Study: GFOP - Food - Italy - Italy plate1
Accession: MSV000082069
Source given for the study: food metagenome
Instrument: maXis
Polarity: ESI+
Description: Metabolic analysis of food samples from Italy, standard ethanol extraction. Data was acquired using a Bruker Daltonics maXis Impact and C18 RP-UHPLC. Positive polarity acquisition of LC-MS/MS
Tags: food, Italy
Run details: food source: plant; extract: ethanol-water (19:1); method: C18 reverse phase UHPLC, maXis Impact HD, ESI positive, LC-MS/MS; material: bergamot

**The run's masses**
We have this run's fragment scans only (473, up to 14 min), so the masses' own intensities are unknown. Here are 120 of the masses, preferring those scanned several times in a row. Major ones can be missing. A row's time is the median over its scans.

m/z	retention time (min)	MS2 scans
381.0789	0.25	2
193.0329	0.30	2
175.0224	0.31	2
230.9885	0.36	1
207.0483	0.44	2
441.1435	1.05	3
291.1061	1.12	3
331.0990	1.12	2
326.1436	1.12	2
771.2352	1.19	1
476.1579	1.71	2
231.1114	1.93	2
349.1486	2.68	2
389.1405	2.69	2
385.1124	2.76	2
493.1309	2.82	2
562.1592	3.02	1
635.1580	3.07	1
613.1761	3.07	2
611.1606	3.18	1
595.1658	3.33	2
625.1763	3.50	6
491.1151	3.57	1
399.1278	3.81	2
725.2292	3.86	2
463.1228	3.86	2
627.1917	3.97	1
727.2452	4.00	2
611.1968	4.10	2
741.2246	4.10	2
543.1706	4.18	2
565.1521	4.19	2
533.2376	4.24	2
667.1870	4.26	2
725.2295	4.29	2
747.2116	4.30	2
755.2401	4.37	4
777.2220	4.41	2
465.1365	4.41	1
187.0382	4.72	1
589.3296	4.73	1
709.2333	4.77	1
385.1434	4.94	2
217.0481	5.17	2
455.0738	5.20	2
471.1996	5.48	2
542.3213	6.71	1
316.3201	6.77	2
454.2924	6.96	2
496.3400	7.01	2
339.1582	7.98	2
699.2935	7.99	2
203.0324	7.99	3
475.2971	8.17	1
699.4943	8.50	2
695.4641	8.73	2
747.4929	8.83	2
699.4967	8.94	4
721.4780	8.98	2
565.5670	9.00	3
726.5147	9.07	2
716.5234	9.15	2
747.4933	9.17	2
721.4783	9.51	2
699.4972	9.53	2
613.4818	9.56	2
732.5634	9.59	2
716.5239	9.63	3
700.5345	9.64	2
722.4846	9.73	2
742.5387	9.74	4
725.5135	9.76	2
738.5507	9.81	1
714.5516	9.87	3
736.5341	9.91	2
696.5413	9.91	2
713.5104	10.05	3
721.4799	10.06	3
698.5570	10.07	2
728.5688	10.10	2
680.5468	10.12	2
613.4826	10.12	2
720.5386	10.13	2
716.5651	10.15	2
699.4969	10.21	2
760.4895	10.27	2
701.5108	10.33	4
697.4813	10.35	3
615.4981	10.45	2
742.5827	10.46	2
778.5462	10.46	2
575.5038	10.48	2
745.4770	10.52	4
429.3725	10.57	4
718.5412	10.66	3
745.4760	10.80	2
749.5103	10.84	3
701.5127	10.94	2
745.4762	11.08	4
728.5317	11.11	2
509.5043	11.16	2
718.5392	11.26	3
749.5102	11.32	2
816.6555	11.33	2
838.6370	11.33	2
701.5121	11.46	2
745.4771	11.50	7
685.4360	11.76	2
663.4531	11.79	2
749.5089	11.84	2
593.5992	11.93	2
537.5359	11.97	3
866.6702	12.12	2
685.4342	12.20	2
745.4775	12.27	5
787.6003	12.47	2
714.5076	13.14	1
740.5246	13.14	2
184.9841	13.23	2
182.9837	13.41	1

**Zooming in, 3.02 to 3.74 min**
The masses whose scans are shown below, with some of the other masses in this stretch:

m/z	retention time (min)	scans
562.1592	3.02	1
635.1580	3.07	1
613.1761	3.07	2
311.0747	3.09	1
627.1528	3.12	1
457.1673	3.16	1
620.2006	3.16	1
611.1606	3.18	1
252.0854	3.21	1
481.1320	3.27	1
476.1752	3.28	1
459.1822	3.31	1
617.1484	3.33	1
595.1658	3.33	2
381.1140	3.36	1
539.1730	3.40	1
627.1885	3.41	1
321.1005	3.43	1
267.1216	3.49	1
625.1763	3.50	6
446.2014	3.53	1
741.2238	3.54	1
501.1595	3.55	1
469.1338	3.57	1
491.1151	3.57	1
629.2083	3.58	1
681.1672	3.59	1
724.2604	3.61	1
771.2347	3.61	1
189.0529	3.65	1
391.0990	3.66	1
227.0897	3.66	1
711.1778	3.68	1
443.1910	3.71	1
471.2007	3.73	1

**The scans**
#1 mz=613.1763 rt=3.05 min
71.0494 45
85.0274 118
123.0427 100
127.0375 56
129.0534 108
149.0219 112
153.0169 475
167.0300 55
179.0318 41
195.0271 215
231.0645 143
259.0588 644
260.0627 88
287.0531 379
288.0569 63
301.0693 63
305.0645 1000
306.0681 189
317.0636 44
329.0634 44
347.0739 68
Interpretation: C27H33O16+; most likely C27H32O16 as [M+H]+. No structure assigned. Likely class: Flavonoids.
Possible structures for C27H32O16 [M+H]+ (probability): CC1OC(OCC2OC(Oc3cc(O)c4c(c3)OC(c3ccc(O)c(O)c3)C(O)C4=O)C(O)C(O)C2O)C(O)C(O)C1O: 0.11 | something else: 0.89

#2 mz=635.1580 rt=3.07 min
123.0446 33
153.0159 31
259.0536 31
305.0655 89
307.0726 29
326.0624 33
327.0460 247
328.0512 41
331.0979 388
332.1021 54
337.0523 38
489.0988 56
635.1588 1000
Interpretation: Comes out with scan 1, and together they fit one molecule, C27H32O16, as [M+H]+ there and [M+Na]+ here. So this ion is probably C27H32NaO16+.

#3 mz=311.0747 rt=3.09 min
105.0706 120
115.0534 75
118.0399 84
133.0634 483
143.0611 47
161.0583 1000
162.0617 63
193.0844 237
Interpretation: Assigned ions: 193.0844 C11H13O3+, 161.0583 C10H9O2+, 133.0634 C9H9O+, 105.0706 C8H9+. C14H15O8+; most likely C14H14O8 as [M+H]+. No structure assigned.
Possible structures for C14H14O8 [M+H]+ (probability): COc1cc(C=CCOC(=O)C(=O)C(=O)O)cc(OC)c1O (in silico): 0.17 | something else: 0.83

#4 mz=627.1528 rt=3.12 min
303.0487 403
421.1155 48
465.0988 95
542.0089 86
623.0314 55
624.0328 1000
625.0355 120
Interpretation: Neutral losses: C12H20O10 to 303.0487. Peaks explained: 465.0988 C21H21O12+, 303.0487 C15H11O7+. Ion formula probably C27H31O17+. Much of the strong signal is not assigned to this ion.

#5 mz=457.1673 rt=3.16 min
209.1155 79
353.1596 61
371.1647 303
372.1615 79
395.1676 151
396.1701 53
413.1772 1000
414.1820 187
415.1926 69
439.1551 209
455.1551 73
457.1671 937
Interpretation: Neutral losses: H2O to 439.1551, CO2 to 413.1772, C3H2O3 to 371.1647. Peaks explained: 439.1551 C19H28NaO10+, 413.1772 C18H30NaO9+. C19H30NaO11+; most likely C19H30O11 as [M+Na]+. No structure assigned.

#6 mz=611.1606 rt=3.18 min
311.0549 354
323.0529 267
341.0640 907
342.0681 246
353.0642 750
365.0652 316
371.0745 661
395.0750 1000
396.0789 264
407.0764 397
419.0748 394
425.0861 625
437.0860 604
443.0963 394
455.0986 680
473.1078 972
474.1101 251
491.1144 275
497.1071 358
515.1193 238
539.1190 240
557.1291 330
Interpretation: Fragments: 455.0986 C16H23O15+, 425.0861 C15H21O14+, 395.0750 C14H19O13+, 371.0745 C19H15O8+, 353.0642 C19H13O7+, 341.0640 C18H13O7+. Ion formula C27H31O16+; adduct and structure open.

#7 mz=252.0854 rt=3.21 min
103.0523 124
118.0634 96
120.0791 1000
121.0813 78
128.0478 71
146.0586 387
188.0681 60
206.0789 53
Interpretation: Assigned ions: 146.0586 C9H8NO+, 120.0791 C8H10N+. Tentatively n-carboxyacetyl-d-phenylalanine, O=C(O)CC(=O)NC(Cc1ccccc1)C(=O)O (C12H13NO5, [M+H]+).
Possible structures for C12H13NO5 [M+H]+ (probability): n-carboxyacetyl-d-phenylalanine, O=C(O)CC(=O)NC(Cc1ccccc1)C(=O)O: 0.52 | something else: 0.48

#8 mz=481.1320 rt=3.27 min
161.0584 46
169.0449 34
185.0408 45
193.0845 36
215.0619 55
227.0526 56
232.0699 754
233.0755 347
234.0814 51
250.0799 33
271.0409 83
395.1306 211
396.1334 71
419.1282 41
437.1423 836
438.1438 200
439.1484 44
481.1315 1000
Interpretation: Fragments: 437.1423 C19H26NaO10+, 419.1282 C19H24NaO9+, 193.0845 C11H13O3+, 169.0449 C6H10NaO4+, 161.0584 C10H9O2+. C20H26NaO12+; most likely C20H26O12 as [M+Na]+. No structure assigned. Likely class: Organooxygen compounds.
Possible structures for C20H26O12 [M+Na]+ (probability): COc1cc(C=CCO)cc(OC)c1OC1OC(COC(=O)CC(=O)O)C(O)C(O)C1O (in silico): 0.20 | something else: 0.80

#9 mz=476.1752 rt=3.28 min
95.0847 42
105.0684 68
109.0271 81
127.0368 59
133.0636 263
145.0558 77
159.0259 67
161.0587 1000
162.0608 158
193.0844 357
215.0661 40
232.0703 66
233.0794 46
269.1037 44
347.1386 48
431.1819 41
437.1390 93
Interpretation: Appears at about the same time as scan 8, and together they fit one molecule, C20H26O12, as [M+Na]+ there and [M+NH4]+ here. The ion is then C20H30NO12+.
Possible structures for C20H26O12 [M+NH4]+ (probability): COc1cc(C=CCO)cc(OC)c1OC1OC(COC(=O)CC(=O)O)C(O)C(O)C1O (in silico): 0.20 | something else: 0.80

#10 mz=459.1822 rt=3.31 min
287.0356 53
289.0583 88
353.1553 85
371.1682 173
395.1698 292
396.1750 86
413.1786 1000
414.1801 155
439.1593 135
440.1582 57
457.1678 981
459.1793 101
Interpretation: Ranked ion formulas (unconfirmed): C21H31O11+ 0.26.

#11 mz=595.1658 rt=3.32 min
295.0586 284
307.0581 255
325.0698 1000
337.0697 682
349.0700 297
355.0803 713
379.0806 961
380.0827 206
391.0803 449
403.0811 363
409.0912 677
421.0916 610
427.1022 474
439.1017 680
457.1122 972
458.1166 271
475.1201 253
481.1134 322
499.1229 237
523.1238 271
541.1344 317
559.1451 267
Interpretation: Fragment formulas: 379.0806 C14H19O12+, 325.0698 C18H13O6+. [M+H]+ of Vicenin 2 (C27H30O15); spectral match. O=c1cc(-c2ccc(O)cc2)oc2c(C3OC(CO)C(O)C(O)C3O)c(O)c(C3OC(CO)C(O)C(O)C3O)c(O)c12 The isomer 5,7-dihydroxy-3-(4-hydroxyphenyl)-6,8-bis[3,4,5-trihydroxy-6-(hydroxymethyl)oxan-2-yl]chromen-4-one (O=c1c(-c2ccc(O)cc2)coc2c(C3OC(CO)C(O)C(O)C3O)c(O)c(C3OC(CO)C(O)C(O)C3O)c(O)c12) fits about as well.

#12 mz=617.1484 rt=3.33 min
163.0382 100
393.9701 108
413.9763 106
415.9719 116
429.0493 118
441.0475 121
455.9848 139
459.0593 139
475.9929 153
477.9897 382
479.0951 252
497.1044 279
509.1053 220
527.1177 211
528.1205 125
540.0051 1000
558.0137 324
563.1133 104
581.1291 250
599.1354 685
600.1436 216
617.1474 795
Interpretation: Comes out with scan 11, and the two masses fit one molecule, C27H30O15, as [M+H]+ there and [M+Na]+ here. So this ion is probably C27H30NaO15+.

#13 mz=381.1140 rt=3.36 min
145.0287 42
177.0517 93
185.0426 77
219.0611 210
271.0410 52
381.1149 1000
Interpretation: Fragment formulas: 185.0426 C8H9O5+, 145.0287 C9H5O2+. C16H22NaO9+; most likely C16H22O9 as [M+Na]+. No structure assigned. Likely class: Organooxygen compounds.

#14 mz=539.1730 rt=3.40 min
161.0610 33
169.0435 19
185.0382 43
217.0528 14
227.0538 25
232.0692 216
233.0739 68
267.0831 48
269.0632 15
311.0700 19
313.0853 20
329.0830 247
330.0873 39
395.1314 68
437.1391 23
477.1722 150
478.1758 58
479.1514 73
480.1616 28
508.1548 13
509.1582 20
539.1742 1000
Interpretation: Assigned product ions: 509.1582 C22H30NaO12+, 477.1722 C22H30NaO10+, 227.0538 C10H11O6+. Ion formula C23H32NaO13+; adduct and structure open.

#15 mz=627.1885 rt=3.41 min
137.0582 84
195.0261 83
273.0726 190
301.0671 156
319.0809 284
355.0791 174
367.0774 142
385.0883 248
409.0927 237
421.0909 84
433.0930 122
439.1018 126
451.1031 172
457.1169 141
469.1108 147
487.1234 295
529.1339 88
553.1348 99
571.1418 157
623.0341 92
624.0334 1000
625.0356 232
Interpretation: Assigned product ions: 487.1234 C17H27O16+, 385.0883 C20H17O8+. Ion formula C28H35O16+; adduct and structure open.

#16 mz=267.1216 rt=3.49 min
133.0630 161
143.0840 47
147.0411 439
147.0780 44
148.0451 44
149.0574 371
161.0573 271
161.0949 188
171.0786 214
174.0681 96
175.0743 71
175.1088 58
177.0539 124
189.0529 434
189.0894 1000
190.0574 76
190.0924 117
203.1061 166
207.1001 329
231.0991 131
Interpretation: Peaks explained: 189.0894 C12H13O2+, 189.0529 C11H9O3+, 149.0574 C9H9O2+, 147.0411 C9H7O2+. C14H19O5+; most likely C14H18O5 as [M+H]+. No structure assigned.
Possible structures for C14H18O5 [M+H]+ (probability): CC(C)(O)C1Cc2c(ccc(CCC(=O)O)c2O)O1: 0.26 | CC(C)(O)C1Cc2ccc(CCC(=O)O)c(O)c2O1: 0.20 | CC(C)(O)C1Cc2cc(CCC(=O)O)c(O)cc2O1 (in silico): 0.04 | CC1(C)Oc2cc(O)c(CCC(=O)O)cc2CC1O: 0.04 | something else: 0.46

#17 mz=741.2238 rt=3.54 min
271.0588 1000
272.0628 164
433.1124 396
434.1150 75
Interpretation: Ion formula C33H41O19+; adduct and structure open. Likely class: Flavonoids.
Possible structures (probability): Pelargonidin 3-robinobioside-5-glucoside, CC1OC(OCC2OC(Oc3cc4c(OC5OC(CO)C(O)C(O)C5O)cc(O)cc4[o+]c3-c3ccc(O)cc3)C(O)C(O)C2O)C(O)C(O)C1O as [M]+: 0.15 | CC1OC(OC2C(Oc3cc(O)c4c(=O)cc(-c5ccc(OC6OC(CO)C(O)C(O)C6O)cc5)oc4c3)OC(CO)C(O)C2O)C(O)C(O)C1O as [M+H]+: 0.06 | CC1OC(OCC2OC(Oc3cc4c(O)cc(OC5OC(CO)C(O)C(O)C5O)cc4[o+]c3-c3ccc(O)cc3)C(O)C(O)C2O)C(O)C(O)C1O as [M]+: 0.03 | something else: 0.76

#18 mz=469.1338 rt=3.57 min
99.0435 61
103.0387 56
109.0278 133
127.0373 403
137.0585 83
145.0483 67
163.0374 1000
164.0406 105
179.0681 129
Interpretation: Peaks explained: 179.0681 C10H11O3+, 163.0374 C9H7O3+, 127.0373 C6H7O3+, 109.0278 C6H5O2+. Ion formula C21H25O12+; adduct and structure open. Likely class: Saccharolipids.

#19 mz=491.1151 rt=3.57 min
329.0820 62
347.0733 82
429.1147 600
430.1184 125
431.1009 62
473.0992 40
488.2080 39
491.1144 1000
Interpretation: C21H24NaO12+; most likely C21H24O12 as [M+Na]+. No structure assigned. Another ion of the same compound would help confirm this.

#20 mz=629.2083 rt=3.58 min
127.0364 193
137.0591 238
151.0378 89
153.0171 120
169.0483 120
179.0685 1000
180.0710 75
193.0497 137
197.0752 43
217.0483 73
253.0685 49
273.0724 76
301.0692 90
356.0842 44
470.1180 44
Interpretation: Peaks explained: 179.0685 C10H11O3+, 137.0591 C8H9O2+. Ion formula C28H37O16+; adduct and structure open.

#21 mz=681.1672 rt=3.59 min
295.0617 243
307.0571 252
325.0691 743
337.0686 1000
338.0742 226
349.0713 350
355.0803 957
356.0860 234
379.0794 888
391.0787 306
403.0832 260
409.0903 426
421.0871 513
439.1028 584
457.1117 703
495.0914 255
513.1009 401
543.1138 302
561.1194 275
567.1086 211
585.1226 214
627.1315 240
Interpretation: Neutral losses: 3 H2O to 627.1315. Assigned product ions: 379.0794 C21H15O7+, 337.0686 C19H13O6+. C30H33O18+; most likely C30H32O18 as [M+H]+. No structure assigned.
Possible structures for C30H32O18 [M+H]+ (probability): O=C(O)CC(=O)OCC1OC(c2c(O)c(C3OC(CO)C(O)C(O)C3O)c3oc(-c4ccc(O)cc4)cc(=O)c3c2O)C(O)C(O)C1O (in silico): 0.05 | O=C(O)CC(=O)OCC1OC(c2c(O)c(C3OC(CO)C(O)C(O)C3O)c(O)c3c(=O)cc(-c4ccc(O)cc4)oc23)C(O)C(O)C1O (in silico): 0.04 | O=C(O)CC(=O)OC1C(CO)OC(c2c(O)c(C3OC(CO)C(O)C(O)C3O)c3oc(-c4ccc(O)cc4)cc(=O)c3c2O)C(O)C1O: 0.03 | something else: 0.88

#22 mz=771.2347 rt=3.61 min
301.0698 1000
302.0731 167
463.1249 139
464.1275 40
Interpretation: Fragments: 463.1249 C15H27O16+, 301.0698 C16H13O6+. [M+H]+ of C34H42O20; a weak lead is COc1ccc(-c2cc(=O)c3c(O)cc(OC4OC(COC5OC(C)C(O)C(O)C5O)C(OC5OC(CO)C(O)C(O)C5O)C(O)C4O)cc3o2)cc1O or something close to it. Likely class: Flavonoids.

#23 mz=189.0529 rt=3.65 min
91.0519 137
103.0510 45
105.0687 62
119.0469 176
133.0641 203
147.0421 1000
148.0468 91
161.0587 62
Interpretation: Ion formula C11H9O3+; adduct and structure open.
Possible structures for C11H8O3 [M+H]+ (probability): 3,4-dihydrofuro[2,3-h]chromen-2-one, O=C1CCc2ccc3occc3c2O1: 0.25 | something else: 0.75

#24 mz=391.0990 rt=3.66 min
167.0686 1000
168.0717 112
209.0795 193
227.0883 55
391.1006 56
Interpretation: Ranked ion formulas (unconfirmed): C18H20ClN4O2S+ 0.10.

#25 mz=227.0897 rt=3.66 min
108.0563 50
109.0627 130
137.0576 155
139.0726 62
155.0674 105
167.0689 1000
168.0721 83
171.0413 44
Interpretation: Neutral losses: C2H4O2 to 167.0689. C11H15O5+; most likely C11H14O5 as [M+H]+. No structure assigned.

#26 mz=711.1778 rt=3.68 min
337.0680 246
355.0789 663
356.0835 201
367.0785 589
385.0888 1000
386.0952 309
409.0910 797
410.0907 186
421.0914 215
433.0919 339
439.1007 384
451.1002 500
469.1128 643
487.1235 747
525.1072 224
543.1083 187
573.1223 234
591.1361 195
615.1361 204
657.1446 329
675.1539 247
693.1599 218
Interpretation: Neutral losses: H2O to 693.1599, 2 H2O to 675.1539, 3 H2O to 657.1446. Assigned ions: 675.1539 C31H31O17+, 657.1446 C31H29O16+, 433.0919 C17H21O13+, 385.0888 C20H17O8+, 367.0785 C20H15O7+, 355.0789 C19H15O7+. Ion formula probably C31H35O19+.
Possible structures for C31H34O19 [M+H]+ (probability): COc1cc(-c2cc(=O)c3c(O)c(C4OC(CO)C(OC(=O)CC(=O)O)C(O)C4O)c(O)c(C4OC(CO)C(O)C(O)C4O)c3o2)ccc1O: 0.15 | something else: 0.85

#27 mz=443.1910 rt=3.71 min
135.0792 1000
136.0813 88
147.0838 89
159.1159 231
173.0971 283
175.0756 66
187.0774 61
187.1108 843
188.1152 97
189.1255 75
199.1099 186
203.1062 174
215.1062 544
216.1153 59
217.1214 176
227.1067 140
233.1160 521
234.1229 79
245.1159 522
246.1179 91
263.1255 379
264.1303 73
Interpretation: Assigned ions: 245.1159 C15H17O3+, 215.1062 C14H15O2+, 187.1108 C13H15O+, 135.0792 C9H11O+. C21H31O10+; most likely C21H30O10 as [M+H]+. No structure assigned. Likely class: Prenol lipids.
Possible structures for C21H30O10 [M+H]+ (probability): CC(C=CC1(O)C(C)=CC(=O)CC1(C)COC1OC(CO)C(O)C(O)C1O)=CC(=O)O: 0.08 | CC(C=CC1(O)C(COC2OC(CO)C(O)C(O)C2O)=CC(=O)CC1(C)C)=CC(=O)O: 0.05 | something else: 0.87

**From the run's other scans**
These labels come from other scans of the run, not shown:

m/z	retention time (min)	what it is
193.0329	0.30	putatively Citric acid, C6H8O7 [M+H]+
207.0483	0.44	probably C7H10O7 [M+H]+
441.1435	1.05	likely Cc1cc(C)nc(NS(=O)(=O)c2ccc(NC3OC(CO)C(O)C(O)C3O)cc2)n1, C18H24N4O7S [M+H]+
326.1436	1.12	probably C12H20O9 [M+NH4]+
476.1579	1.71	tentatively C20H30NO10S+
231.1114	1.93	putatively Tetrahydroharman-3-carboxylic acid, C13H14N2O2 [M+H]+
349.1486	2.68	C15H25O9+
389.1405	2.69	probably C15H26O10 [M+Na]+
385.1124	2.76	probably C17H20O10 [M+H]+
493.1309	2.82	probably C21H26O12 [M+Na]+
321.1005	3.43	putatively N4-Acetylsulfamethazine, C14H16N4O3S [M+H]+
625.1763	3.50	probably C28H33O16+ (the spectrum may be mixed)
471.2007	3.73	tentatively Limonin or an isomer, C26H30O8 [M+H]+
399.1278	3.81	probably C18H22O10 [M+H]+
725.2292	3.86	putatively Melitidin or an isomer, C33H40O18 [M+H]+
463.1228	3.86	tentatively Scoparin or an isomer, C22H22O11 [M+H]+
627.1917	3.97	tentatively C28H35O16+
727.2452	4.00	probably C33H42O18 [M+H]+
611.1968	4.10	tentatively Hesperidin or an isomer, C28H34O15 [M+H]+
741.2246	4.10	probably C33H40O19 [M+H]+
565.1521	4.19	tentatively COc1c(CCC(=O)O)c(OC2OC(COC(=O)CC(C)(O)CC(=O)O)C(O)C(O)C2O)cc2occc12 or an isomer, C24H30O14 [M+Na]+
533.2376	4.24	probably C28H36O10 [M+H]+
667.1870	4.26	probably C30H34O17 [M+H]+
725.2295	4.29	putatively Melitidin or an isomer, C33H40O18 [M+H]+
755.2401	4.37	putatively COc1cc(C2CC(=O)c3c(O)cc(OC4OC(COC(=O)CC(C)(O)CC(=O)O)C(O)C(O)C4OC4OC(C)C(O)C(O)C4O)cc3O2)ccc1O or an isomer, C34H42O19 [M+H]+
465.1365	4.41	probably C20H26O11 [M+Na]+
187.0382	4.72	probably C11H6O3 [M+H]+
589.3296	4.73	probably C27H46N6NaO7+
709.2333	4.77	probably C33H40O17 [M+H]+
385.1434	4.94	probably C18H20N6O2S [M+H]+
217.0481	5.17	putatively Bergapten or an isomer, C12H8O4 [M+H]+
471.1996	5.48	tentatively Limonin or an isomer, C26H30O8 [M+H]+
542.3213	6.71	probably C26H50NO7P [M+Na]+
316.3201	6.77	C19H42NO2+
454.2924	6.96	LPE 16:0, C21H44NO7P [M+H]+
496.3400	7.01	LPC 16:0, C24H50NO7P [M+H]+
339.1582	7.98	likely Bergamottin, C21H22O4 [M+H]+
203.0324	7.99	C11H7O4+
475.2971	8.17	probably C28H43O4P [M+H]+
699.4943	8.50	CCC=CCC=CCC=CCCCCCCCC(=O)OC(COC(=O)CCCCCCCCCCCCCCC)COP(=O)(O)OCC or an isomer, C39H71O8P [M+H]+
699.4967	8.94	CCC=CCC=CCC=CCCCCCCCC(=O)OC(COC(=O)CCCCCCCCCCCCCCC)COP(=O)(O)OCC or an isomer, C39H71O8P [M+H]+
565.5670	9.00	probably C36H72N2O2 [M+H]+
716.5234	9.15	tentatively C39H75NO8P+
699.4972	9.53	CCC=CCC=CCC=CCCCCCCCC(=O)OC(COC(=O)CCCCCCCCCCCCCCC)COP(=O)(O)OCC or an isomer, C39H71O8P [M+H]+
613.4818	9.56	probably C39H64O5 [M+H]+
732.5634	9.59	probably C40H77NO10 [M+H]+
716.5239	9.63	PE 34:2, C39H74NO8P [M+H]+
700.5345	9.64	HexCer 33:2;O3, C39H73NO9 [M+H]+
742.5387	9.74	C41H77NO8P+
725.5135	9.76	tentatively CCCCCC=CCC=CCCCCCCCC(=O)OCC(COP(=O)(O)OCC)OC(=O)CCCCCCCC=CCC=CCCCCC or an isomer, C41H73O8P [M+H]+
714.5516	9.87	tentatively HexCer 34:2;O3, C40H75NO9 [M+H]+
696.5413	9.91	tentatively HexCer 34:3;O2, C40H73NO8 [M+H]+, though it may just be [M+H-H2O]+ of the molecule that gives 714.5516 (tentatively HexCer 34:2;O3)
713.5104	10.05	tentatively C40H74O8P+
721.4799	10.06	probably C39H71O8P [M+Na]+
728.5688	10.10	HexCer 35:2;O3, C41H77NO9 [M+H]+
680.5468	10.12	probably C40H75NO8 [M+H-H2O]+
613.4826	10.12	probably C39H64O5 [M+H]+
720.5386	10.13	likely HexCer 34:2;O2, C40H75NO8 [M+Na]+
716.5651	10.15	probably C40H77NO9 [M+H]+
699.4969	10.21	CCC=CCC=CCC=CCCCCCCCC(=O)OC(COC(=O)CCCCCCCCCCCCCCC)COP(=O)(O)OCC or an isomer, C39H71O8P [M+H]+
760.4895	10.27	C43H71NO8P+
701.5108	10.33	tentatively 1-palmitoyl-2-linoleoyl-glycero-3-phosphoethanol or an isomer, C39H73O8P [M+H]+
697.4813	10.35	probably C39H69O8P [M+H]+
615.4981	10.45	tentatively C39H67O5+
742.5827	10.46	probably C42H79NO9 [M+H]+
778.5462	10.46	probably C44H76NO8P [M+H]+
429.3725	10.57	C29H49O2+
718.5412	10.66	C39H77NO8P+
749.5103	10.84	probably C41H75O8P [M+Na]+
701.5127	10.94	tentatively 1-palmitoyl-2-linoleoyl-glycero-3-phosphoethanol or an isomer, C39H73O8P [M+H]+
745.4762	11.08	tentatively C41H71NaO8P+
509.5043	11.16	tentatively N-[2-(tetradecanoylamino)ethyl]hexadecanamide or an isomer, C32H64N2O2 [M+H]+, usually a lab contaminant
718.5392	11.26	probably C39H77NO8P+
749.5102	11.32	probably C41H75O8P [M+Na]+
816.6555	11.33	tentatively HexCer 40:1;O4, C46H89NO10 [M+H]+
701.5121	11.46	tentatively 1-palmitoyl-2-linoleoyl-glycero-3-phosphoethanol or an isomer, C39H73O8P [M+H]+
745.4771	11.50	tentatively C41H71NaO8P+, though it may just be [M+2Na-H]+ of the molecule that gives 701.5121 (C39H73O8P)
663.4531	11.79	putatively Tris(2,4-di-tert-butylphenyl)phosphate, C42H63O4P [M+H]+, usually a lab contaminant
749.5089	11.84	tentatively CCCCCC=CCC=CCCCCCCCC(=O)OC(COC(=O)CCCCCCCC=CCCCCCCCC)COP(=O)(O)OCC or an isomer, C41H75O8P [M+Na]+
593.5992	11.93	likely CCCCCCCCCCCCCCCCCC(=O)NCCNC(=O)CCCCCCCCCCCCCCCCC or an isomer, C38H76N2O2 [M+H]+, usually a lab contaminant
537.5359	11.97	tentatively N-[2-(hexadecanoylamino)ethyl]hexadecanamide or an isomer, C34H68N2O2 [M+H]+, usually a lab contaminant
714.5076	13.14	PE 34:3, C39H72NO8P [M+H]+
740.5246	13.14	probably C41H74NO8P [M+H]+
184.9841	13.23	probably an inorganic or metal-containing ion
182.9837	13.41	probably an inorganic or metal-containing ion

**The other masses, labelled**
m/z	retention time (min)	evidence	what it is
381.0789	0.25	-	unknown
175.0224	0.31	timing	probably [M+H-H2O]+ of the molecule that gives 193.0329 (putatively Citric acid)
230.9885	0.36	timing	probably [M+K]+ of the molecule that gives 193.0329 (putatively Citric acid)
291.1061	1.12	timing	probably [M+H-H2O]+ of the molecule that gives 326.1436 (C12H20O9)
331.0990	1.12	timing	probably [M+Na]+ of the molecule that gives 326.1436 (C12H20O9)
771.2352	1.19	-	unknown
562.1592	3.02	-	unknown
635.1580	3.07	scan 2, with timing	probably [M+Na]+ of the molecule that gives 613.1761 (C27H32O16)
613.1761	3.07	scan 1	probably C27H32O16 [M+H]+
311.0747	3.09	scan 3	probably C14H14O8 [M+H]+
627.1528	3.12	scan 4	tentatively C27H31O17+ (the spectrum may be mixed)
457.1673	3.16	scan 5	probably C19H30O11 [M+Na]+
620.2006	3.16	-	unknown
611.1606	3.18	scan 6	C27H31O16+
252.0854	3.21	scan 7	tentatively n-carboxyacetyl-d-phenylalanine, C12H13NO5 [M+H]+
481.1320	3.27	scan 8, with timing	probably [M+Na]+ of the molecule that gives 476.1752 (C20H26O12)
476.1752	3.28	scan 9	probably C20H26O12 [M+NH4]+
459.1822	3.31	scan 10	unknown
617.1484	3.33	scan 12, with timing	probably [M+Na]+ of the molecule that gives 595.1658 (putatively Vicenin 2 or an isomer)
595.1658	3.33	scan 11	putatively Vicenin 2 or an isomer, C27H30O15 [M+H]+
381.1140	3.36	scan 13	probably C16H22O9 [M+Na]+
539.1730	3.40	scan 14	C23H32NaO13+
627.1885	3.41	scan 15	C28H35O16+
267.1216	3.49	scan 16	probably C14H18O5 [M+H]+
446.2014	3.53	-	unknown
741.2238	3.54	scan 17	C33H41O19+
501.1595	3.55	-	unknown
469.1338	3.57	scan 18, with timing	probably [M+H]+ of the molecule that gives 491.1151 (C21H24O12)
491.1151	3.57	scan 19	probably C21H24O12 [M+Na]+
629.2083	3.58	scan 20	C28H37O16+
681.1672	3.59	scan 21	probably C30H32O18 [M+H]+
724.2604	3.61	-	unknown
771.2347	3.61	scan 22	tentatively COc1ccc(-c2cc(=O)c3c(O)cc(OC4OC(COC5OC(C)C(O)C(O)C5O)C(OC5OC(CO)C(O)C(O)C5O)C(O)C4O)cc3o2)cc1O or an isomer, C34H42O20 [M+H]+
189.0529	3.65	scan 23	C11H9O3+
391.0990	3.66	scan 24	unknown
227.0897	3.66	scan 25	probably C11H14O5 [M+H]+
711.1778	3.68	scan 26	tentatively C31H35O19+
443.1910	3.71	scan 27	probably C21H30O10 [M+H]+
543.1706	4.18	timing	probably [M+H]+ of the molecule that gives 565.1521 (C24H30O14)
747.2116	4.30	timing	probably [M+Na]+ of the molecule that gives 725.2295 (putatively Melitidin or an isomer)
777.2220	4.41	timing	probably [M+Na]+ of the molecule that gives 755.2401 (C34H42O19)
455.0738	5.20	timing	probably [2M+Na]+ of the molecule that gives 217.0481 (putatively Bergapten or an isomer)
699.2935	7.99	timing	probably [2M+Na]+ of the molecule that gives 339.1582 (likely Bergamottin)
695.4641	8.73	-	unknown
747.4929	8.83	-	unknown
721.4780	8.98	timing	probably [M+Na]+ of the molecule that gives 699.4967 (C39H71O8P)
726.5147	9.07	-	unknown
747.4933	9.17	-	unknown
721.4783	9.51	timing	probably [M+Na]+ of the molecule that gives 699.4972 (C39H71O8P)
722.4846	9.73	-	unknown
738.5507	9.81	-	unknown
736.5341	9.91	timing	probably [M+Na]+ of the molecule that gives 714.5516 (tentatively HexCer 34:2;O3)
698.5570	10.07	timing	probably [M+H]+ of the molecule that gives 720.5386 (likely HexCer 34:2;O2)
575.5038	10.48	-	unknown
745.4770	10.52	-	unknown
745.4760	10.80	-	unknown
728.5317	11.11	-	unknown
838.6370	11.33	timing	probably [M+Na]+ of the molecule that gives 816.6555 (tentatively HexCer 40:1;O4)
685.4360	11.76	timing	probably [M+Na]+ of the molecule that gives 663.4531 (putatively Tris(2,4-di-tert-butylphenyl)phosphate), usually a lab contaminant
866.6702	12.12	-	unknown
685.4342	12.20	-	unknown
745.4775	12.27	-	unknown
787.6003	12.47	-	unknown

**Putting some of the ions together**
- At 0.30 min, 3 masses probably come from one molecule, putatively Citric acid (C6H8O7): 193.0329 [M+H]+, 230.9885 [M+K]+ and 175.0224 [M+H-H2O]+.
- At 1.12 min, 3 masses probably come from one molecule, C12H20O9: 326.1436 [M+NH4]+, 331.0990 [M+Na]+ and 291.1061 [M+H-H2O]+.
- At 3.07 min, 2 masses probably come from one molecule, C27H32O16: 613.1761 [M+H]+ and 635.1580 [M+Na]+.
- At 3.28 min, 2 masses probably come from one molecule, C20H26O12: 476.1752 [M+NH4]+ and 481.1320 [M+Na]+.
- At 3.33 min, 2 masses probably come from one molecule, putatively Vicenin 2 or an isomer (C27H30O15): 595.1658 [M+H]+ and 617.1484 [M+Na]+.
- At 3.57 min, 2 masses probably come from one molecule, C21H24O12: 491.1151 [M+Na]+ and 469.1338 [M+H]+.
- At 4.19 min, 2 masses probably come from one molecule, tentatively COc1c(CCC(=O)O)c(OC2OC(COC(=O)CC(C)(O)CC(=O)O)C(O)C(O)C2O)cc2occc12 or an isomer (C24H30O14): 565.1521 [M+Na]+ and 543.1706 [M+H]+.
- At 4.29 min, 2 masses probably come from one molecule, putatively Melitidin or an isomer (C33H40O18): 725.2295 [M+H]+ and 747.2116 [M+Na]+.
- At 4.37 min, 2 masses probably come from one molecule, putatively COc1cc(C2CC(=O)c3c(O)cc(OC4OC(COC(=O)CC(C)(O)CC(=O)O)C(O)C(O)C4OC4OC(C)C(O)C(O)C4O)cc3O2)ccc1O or an isomer (C34H42O19): 755.2401 [M+H]+ and 777.2220 [M+Na]+.
- At 5.17 min, 2 masses probably come from one molecule, putatively Bergapten or an isomer (C12H8O4): 217.0481 [M+H]+ and 455.0738 [2M+Na]+.
- At 7.98 min, 2 masses probably come from one molecule, likely Bergamottin (C21H22O4): 339.1582 [M+H]+ and 699.2935 [2M+Na]+.
- At 8.94 min, 2 masses probably come from one molecule, CCC=CCC=CCC=CCCCCCCCC(=O)OC(COC(=O)CCCCCCCCCCCCCCC)COP(=O)(O)OCC or an isomer (C39H71O8P): 699.4967 [M+H]+ and 721.4780 [M+Na]+.
- At 9.53 min, 2 masses probably come from one molecule, CCC=CCC=CCC=CCCCCCCCC(=O)OC(COC(=O)CCCCCCCCCCCCCCC)COP(=O)(O)OCC or an isomer (C39H71O8P): 699.4972 [M+H]+ and 721.4783 [M+Na]+.
- At 9.87 min, 2 masses probably come from one molecule, tentatively HexCer 34:2;O3 (C40H75NO9): 714.5516 [M+H]+ and 736.5341 [M+Na]+.
- At 10.13 min, 2 masses probably come from one molecule, likely HexCer 34:2;O2 (C40H75NO8): 720.5386 [M+Na]+ and 698.5570 [M+H]+.
- At 11.33 min, 2 masses probably come from one molecule, tentatively HexCer 40:1;O4 (C46H89NO10): 816.6555 [M+H]+ and 838.6370 [M+Na]+.
- At 11.79 min, 2 masses probably come from one molecule, putatively Tris(2,4-di-tert-butylphenyl)phosphate (C42H63O4P), usually a lab contaminant: 663.4531 [M+H]+ and 685.4360 [M+Na]+.